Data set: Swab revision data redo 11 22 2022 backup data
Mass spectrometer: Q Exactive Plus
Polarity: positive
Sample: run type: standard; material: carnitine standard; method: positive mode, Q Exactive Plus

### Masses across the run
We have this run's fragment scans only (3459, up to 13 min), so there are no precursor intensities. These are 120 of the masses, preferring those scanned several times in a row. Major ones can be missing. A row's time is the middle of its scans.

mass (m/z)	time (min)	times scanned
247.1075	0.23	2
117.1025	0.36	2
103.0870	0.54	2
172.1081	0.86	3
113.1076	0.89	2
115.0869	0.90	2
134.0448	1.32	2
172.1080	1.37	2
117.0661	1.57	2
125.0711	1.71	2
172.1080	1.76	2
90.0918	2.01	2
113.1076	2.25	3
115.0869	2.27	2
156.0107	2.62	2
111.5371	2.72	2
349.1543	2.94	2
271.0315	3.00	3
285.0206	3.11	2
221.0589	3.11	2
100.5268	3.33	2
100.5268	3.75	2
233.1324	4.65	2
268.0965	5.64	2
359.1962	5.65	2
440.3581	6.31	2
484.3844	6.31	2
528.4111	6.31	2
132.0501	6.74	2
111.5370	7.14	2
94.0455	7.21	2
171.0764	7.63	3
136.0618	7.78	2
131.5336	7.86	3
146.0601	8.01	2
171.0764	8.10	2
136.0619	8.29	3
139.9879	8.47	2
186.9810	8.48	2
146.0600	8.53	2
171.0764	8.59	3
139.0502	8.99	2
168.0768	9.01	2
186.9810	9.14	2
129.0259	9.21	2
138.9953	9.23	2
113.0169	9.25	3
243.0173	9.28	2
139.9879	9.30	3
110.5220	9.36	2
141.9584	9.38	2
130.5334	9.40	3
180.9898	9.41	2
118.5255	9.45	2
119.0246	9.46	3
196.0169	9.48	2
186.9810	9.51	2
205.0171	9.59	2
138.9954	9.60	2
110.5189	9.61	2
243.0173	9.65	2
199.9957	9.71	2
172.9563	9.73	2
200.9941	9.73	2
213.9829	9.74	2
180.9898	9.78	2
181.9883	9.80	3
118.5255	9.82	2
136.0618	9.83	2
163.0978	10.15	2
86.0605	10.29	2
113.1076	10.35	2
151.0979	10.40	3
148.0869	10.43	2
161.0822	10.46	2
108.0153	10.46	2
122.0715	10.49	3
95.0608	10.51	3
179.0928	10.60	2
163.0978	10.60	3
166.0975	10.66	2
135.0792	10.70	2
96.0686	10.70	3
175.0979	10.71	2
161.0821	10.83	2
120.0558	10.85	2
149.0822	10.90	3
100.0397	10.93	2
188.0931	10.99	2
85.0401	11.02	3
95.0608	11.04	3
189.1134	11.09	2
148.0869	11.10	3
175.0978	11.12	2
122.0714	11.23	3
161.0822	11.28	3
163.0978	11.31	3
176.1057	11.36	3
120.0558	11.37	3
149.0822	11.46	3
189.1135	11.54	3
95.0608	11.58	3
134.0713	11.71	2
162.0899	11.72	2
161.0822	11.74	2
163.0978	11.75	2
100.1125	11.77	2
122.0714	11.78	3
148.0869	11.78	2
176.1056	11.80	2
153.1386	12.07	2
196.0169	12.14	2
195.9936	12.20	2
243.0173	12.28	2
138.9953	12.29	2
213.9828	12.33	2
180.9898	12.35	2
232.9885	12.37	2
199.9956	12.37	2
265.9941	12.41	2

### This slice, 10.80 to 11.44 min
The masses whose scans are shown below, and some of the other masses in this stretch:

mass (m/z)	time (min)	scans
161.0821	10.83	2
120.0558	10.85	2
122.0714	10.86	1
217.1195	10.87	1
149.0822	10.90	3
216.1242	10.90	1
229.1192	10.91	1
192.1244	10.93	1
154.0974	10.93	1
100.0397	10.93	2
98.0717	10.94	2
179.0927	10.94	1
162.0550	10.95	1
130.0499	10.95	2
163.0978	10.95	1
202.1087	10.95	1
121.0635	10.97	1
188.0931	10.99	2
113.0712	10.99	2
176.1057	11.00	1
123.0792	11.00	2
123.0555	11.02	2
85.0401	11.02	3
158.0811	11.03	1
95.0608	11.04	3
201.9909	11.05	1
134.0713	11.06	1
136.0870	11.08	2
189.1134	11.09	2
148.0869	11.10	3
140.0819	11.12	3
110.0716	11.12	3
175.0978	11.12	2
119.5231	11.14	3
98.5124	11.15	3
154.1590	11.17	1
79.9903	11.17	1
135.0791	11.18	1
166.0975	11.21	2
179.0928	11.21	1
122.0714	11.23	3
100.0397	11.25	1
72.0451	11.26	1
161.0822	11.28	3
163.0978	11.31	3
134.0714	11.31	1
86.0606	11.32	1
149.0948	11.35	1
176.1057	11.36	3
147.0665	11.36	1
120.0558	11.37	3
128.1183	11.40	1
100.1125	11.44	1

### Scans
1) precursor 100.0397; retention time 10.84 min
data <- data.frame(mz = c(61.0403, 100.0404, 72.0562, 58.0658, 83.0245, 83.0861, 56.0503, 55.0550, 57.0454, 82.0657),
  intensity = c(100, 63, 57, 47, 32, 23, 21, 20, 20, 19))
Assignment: Neutral losses: CO2 to 56.0503. Small ions: 56.0503 C3H6N+. No confident formula. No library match.

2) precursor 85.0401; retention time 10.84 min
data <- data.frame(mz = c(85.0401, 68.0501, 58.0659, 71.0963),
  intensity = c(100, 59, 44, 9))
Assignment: Best ion formula, uncertain: C3H5N2O+. A better scan would help confirm this.

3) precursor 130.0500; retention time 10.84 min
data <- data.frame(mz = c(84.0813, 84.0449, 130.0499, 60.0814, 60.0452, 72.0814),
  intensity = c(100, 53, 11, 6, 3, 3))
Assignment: Neutral losses: CH2O2 to 84.0449. Likely formula C5H7NO3 ([M+H]+, ion C5H8NO3+).

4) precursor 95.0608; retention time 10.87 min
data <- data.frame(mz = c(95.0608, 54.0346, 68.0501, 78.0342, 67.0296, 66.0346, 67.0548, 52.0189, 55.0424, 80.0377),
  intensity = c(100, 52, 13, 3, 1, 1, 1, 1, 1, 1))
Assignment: Ion formula C5H7N2+; adduct and structure open. (p = 1.00)

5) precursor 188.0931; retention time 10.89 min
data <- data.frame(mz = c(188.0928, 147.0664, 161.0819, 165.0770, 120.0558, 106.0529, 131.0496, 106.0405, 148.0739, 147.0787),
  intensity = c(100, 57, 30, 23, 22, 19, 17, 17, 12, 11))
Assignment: Ion formula C9H10N5+; adduct and structure open. (p = 0.98)

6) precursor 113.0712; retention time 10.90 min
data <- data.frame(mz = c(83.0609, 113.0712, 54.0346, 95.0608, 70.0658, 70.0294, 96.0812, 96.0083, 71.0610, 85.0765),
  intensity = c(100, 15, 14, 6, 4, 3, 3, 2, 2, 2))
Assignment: Ion formula C5H9N2O+; adduct and structure open. (p = 1.00)

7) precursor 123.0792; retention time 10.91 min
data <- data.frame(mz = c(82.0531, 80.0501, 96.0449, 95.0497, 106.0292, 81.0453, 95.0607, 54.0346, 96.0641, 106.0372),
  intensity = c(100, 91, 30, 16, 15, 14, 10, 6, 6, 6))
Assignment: Small ions: 95.0607 C5H7N2+, 95.0497 C6H7O+, 81.0453 C4H5N2+, 80.0501 C5H6N+, 54.0346 C3H4N+. No confident formula. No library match.

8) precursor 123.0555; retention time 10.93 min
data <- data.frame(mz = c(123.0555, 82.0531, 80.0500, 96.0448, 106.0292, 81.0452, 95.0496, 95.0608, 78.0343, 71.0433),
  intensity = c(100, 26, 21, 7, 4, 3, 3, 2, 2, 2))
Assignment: Neutral losses: NH3 to 106.0292, HCN to 96.0448, C2H2O to 81.0452, HNCO to 80.0500. [M+H]+ of C6H6N2O, probably Nicotinamide, NC(=O)c1cccnc1. (p = 0.89). Likely class: Pyridines and derivatives.
Chance of each structure for C6H6N2O [M+H]+:
  Nicotinamide, NC(=O)c1cccnc1 (0.89)
  not listed (0.11)

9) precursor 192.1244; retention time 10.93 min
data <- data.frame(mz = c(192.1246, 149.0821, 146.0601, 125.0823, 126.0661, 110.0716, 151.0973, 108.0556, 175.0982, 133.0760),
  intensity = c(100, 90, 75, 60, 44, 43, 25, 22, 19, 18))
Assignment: Ion formula C9H14N5+; adduct and structure open. (p = 0.98)

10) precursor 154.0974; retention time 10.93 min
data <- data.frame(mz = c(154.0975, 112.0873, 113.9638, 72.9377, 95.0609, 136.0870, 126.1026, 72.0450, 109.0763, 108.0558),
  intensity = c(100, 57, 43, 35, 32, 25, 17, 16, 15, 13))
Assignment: Neutral losses: H2O to 136.0870, CO to 126.1026, C2H2O to 112.0873, CH3NO to 109.0763. Likely formula C7H11N3O ([M+H]+, ion C7H12N3O+). (p = 0.83)

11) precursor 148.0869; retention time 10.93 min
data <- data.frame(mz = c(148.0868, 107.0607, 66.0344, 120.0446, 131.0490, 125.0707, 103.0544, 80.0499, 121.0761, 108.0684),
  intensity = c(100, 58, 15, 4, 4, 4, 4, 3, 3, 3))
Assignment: Ion formula C8H10N3+; adduct and structure open. (p = 1.00)

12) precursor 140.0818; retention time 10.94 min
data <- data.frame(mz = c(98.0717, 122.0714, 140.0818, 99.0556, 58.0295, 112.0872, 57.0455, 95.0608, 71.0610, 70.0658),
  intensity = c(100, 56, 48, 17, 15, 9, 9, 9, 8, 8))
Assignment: Likely formula C6H9N3O ([M+H]+, ion C6H10N3O+). (p = 0.92) Likely class: Organonitrogen compounds.

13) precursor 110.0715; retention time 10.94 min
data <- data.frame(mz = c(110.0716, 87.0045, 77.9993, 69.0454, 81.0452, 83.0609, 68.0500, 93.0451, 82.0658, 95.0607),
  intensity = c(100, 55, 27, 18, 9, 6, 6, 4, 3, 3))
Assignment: Neutral losses: HCN to 83.0609. Best ion formula, uncertain: C5H8N3+.

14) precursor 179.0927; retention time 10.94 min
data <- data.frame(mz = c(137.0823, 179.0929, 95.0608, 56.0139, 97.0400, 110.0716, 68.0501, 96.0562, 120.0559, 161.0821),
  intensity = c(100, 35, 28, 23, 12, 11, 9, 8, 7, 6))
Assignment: Ion formula C8H11N4O+; adduct and structure open. (p = 1.00) Likely class: Azoles.

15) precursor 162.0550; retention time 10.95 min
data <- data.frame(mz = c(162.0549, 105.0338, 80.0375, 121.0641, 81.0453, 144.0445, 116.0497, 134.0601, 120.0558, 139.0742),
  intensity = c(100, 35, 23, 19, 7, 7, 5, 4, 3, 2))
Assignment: Ion formula C9H8NO2+; adduct and structure open. (p = 0.96)

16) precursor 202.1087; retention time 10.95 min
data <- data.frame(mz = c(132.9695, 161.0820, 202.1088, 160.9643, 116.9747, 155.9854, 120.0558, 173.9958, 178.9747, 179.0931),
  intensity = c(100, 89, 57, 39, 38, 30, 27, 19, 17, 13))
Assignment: Ion formula C10H12N5+; adduct and structure open. A better scan would help confirm this. Some main peaks are unassigned, so the spectrum may be mixed.

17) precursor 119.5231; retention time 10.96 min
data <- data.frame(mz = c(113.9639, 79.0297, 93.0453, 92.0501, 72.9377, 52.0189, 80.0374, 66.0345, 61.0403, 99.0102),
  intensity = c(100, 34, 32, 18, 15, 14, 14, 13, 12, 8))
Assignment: No confident formula. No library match.

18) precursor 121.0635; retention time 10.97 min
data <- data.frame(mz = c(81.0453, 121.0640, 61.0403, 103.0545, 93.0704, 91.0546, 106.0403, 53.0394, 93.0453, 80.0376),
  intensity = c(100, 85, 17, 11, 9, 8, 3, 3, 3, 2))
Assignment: Small ions: 103.0545 C8H7+, 93.0704 C7H9+, 91.0546 C7H7+, 81.0453 C4H5N2+. No confident formula. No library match.

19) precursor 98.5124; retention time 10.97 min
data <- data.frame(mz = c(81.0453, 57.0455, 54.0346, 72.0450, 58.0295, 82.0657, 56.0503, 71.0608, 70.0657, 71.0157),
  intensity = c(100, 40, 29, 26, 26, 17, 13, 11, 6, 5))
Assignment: No confident formula. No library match.

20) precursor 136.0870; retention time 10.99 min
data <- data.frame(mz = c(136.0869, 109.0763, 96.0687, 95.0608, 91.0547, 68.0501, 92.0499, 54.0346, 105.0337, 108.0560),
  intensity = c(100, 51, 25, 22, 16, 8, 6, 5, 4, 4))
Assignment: Ion formula C7H10N3+; adduct and structure open. (p = 1.00)

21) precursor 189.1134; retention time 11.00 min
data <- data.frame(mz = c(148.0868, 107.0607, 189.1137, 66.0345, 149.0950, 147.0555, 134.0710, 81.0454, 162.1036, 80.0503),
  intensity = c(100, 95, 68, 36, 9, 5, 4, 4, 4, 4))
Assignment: Ion formula C10H13N4+; adduct and structure open. (p = 0.99)

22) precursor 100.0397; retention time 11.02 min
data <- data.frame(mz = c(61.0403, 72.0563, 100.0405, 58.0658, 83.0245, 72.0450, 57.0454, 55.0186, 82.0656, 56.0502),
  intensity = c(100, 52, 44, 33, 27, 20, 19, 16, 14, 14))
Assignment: Neutral losses: CO to 72.0450, CO2 to 56.0502, CH3NO to 55.0186. Best ion formula, uncertain: C4H6NO2+. The call may need more than this one scan.

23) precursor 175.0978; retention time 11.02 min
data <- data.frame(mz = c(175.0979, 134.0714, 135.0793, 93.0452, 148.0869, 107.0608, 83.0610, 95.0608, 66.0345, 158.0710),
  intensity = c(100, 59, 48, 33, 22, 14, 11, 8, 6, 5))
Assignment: Ion formula C9H11N4+; adduct and structure open. (p = 0.99)

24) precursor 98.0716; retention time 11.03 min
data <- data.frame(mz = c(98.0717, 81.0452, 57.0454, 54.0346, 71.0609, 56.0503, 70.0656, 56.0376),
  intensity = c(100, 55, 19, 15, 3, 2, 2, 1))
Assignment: Ion formula C4H8N3+; adduct and structure open. (p = 1.00)

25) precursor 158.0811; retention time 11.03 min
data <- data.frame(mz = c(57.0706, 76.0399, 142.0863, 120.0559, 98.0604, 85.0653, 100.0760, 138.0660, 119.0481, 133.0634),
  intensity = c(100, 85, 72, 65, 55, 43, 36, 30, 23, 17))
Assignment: Ion formula C7H12NO3+; adduct and structure open. (p = 1.00)

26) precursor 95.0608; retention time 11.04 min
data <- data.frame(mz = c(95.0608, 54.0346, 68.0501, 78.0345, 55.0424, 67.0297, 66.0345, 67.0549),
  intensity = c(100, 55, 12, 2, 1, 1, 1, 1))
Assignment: Ion formula C5H7N2+; adduct and structure open. (p = 1.00)

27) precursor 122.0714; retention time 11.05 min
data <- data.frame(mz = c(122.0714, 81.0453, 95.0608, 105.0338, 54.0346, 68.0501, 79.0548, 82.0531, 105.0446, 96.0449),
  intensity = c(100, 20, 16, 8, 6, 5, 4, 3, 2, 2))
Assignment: Ion formula C6H8N3+; adduct and structure open. (p = 1.00)

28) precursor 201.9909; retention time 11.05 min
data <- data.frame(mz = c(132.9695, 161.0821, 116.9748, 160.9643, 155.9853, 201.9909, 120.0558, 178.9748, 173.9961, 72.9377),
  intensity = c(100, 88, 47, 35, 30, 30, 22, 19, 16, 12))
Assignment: Likely iron adduct ion: FeC4H8N3O3+. (p = 0.96)

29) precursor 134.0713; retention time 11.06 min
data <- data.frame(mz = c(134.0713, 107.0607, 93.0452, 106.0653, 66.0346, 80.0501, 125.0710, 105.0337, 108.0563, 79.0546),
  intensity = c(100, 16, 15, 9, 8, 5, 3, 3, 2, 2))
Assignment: Ion formula C7H8N3+; adduct and structure open. May be an in-source fragment. (p = 1.00)

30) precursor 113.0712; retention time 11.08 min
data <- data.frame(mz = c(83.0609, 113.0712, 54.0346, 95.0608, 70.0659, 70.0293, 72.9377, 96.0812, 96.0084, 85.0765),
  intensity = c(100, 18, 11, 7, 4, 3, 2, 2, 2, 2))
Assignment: Ion formula C5H9N2O+; adduct and structure open. (p = 1.00).
Chance of each structure for C5H8N2O [M+H]+:
  2H-pyrimidin-1-ylmethanol, OCN1C=CC=NC1 (0.18)
  N#CCCN1COC1 (in silico) (0.03)
  not listed (0.79)

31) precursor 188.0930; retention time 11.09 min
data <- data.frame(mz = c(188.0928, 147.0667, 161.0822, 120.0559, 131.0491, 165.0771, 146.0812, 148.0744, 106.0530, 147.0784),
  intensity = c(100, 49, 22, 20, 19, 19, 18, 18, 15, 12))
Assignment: Ion formula C9H10N5+; adduct and structure open. (p = 0.98)

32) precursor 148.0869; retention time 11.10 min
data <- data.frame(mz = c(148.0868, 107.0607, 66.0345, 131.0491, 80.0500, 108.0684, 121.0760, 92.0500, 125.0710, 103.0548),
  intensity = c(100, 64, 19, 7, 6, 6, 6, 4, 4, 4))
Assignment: Ion formula C8H10N3+; adduct and structure open. (p = 1.00)

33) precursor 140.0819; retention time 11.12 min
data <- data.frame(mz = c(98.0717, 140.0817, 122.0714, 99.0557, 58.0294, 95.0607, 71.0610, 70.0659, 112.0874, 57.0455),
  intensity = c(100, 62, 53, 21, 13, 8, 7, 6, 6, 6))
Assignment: Likely formula C6H9N3O ([M+H]+, ion C6H10N3O+). (p = 0.98). Likely class: Organonitrogen compounds.
Chance of each structure for C6H9N3O [M+H]+:
  N-(1-methylpyrazol-4-yl)acetamide, CC(=O)Nc1cnn(C)c1 (0.07)
  N-(2-methyl-1H-imidazol-5-yl)acetamide, CC(=O)Nc1cnc(C)[nH]1 (0.06)
  not listed (0.87)

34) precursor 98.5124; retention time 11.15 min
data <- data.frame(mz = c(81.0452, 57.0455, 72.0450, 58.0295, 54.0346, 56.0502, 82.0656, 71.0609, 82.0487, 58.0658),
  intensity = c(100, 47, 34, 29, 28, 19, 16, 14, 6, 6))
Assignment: No confident formula. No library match.

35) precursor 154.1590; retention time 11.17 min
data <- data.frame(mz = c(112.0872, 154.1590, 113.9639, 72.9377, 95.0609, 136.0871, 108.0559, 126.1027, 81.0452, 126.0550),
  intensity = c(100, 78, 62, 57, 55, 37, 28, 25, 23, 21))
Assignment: Best ion formula, uncertain: C10H20N+. Some main peaks are unassigned, so the spectrum may be mixed.

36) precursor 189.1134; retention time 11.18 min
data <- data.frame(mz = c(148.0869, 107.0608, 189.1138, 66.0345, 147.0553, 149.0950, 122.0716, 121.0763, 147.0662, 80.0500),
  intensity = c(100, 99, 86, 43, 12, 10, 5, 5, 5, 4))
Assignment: Ion formula C10H13N4+; adduct and structure open. (p = 0.99)

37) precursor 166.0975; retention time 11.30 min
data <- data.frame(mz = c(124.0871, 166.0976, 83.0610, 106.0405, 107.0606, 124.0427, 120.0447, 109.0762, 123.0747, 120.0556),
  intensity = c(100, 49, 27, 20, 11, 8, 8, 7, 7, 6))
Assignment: Neutral losses: C2H2O to 124.0871. Likely formula C8H11N3O ([M+H]+, ion C8H12N3O+). (p = 0.84)

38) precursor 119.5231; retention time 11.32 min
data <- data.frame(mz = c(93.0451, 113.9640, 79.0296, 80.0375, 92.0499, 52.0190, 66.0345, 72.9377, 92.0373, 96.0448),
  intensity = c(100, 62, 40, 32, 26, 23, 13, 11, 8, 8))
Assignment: No confident formula. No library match.

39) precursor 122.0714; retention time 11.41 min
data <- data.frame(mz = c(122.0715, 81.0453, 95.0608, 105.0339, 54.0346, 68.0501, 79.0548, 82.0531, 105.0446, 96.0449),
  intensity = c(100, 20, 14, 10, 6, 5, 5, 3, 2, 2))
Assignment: Ion formula C6H8N3+; adduct and structure open. (p = 1.00)

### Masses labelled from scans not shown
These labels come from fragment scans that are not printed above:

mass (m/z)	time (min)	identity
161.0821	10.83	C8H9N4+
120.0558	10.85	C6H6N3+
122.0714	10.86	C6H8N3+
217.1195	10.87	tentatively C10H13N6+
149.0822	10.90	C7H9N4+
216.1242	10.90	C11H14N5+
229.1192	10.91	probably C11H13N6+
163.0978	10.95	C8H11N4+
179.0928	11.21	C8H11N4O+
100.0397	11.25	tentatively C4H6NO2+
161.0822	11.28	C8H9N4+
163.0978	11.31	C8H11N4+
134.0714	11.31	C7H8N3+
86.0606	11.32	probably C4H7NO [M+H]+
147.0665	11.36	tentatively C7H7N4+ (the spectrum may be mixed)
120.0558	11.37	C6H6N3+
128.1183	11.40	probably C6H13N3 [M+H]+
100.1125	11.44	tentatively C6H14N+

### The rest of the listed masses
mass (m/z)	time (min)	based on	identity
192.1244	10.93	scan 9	C9H14N5+
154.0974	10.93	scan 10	probably C7H11N3O [M+H]+
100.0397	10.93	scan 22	tentatively C4H6NO2+
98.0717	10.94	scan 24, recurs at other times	C4H8N3+ (perhaps background, or a peak's tail)
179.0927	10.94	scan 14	C8H11N4O+
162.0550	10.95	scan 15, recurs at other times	C9H8NO2+ (perhaps background, or a peak's tail)
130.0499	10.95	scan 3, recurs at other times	probably C5H7NO3 [M+H]+ (perhaps background, or a peak's tail)
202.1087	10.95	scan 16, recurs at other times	probably C10H12N5+ (the spectrum may be mixed) (perhaps background, or a peak's tail)
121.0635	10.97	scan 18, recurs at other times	no label (perhaps background, or a peak's tail)
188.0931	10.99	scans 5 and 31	C9H10N5+
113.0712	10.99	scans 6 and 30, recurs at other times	C5H9N2O+ (perhaps background, or a peak's tail)
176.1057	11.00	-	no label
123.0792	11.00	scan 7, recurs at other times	no label (perhaps background, or a peak's tail)
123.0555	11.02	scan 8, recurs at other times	likely Nicotinamide, C6H6N2O [M+H]+ (perhaps background, or a peak's tail)
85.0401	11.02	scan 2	tentatively C3H5N2O+
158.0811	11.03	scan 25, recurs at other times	C7H12NO3+ (perhaps background, or a peak's tail)
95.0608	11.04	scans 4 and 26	C5H7N2+
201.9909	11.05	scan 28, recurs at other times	probably an iron adduct ion (perhaps background, or a peak's tail)
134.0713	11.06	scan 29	C7H8N3+
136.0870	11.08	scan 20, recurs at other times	C7H10N3+ (perhaps background, or a peak's tail)
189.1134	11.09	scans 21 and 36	C10H13N4+
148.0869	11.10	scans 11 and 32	C8H10N3+
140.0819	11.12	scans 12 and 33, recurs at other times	probably C6H9N3O [M+H]+ (perhaps background, or a peak's tail)
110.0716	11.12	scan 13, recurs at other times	tentatively C5H8N3+ (perhaps background, or a peak's tail)
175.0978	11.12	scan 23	C9H11N4+
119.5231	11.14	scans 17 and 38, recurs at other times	no label (perhaps background, or a peak's tail)
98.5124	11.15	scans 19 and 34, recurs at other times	no label (perhaps background, or a peak's tail)
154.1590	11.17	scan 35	tentatively C10H20N+ (the spectrum may be mixed)
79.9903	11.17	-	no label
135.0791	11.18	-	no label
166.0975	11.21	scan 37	probably C8H11N3O [M+H]+
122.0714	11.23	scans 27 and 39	C6H8N3+
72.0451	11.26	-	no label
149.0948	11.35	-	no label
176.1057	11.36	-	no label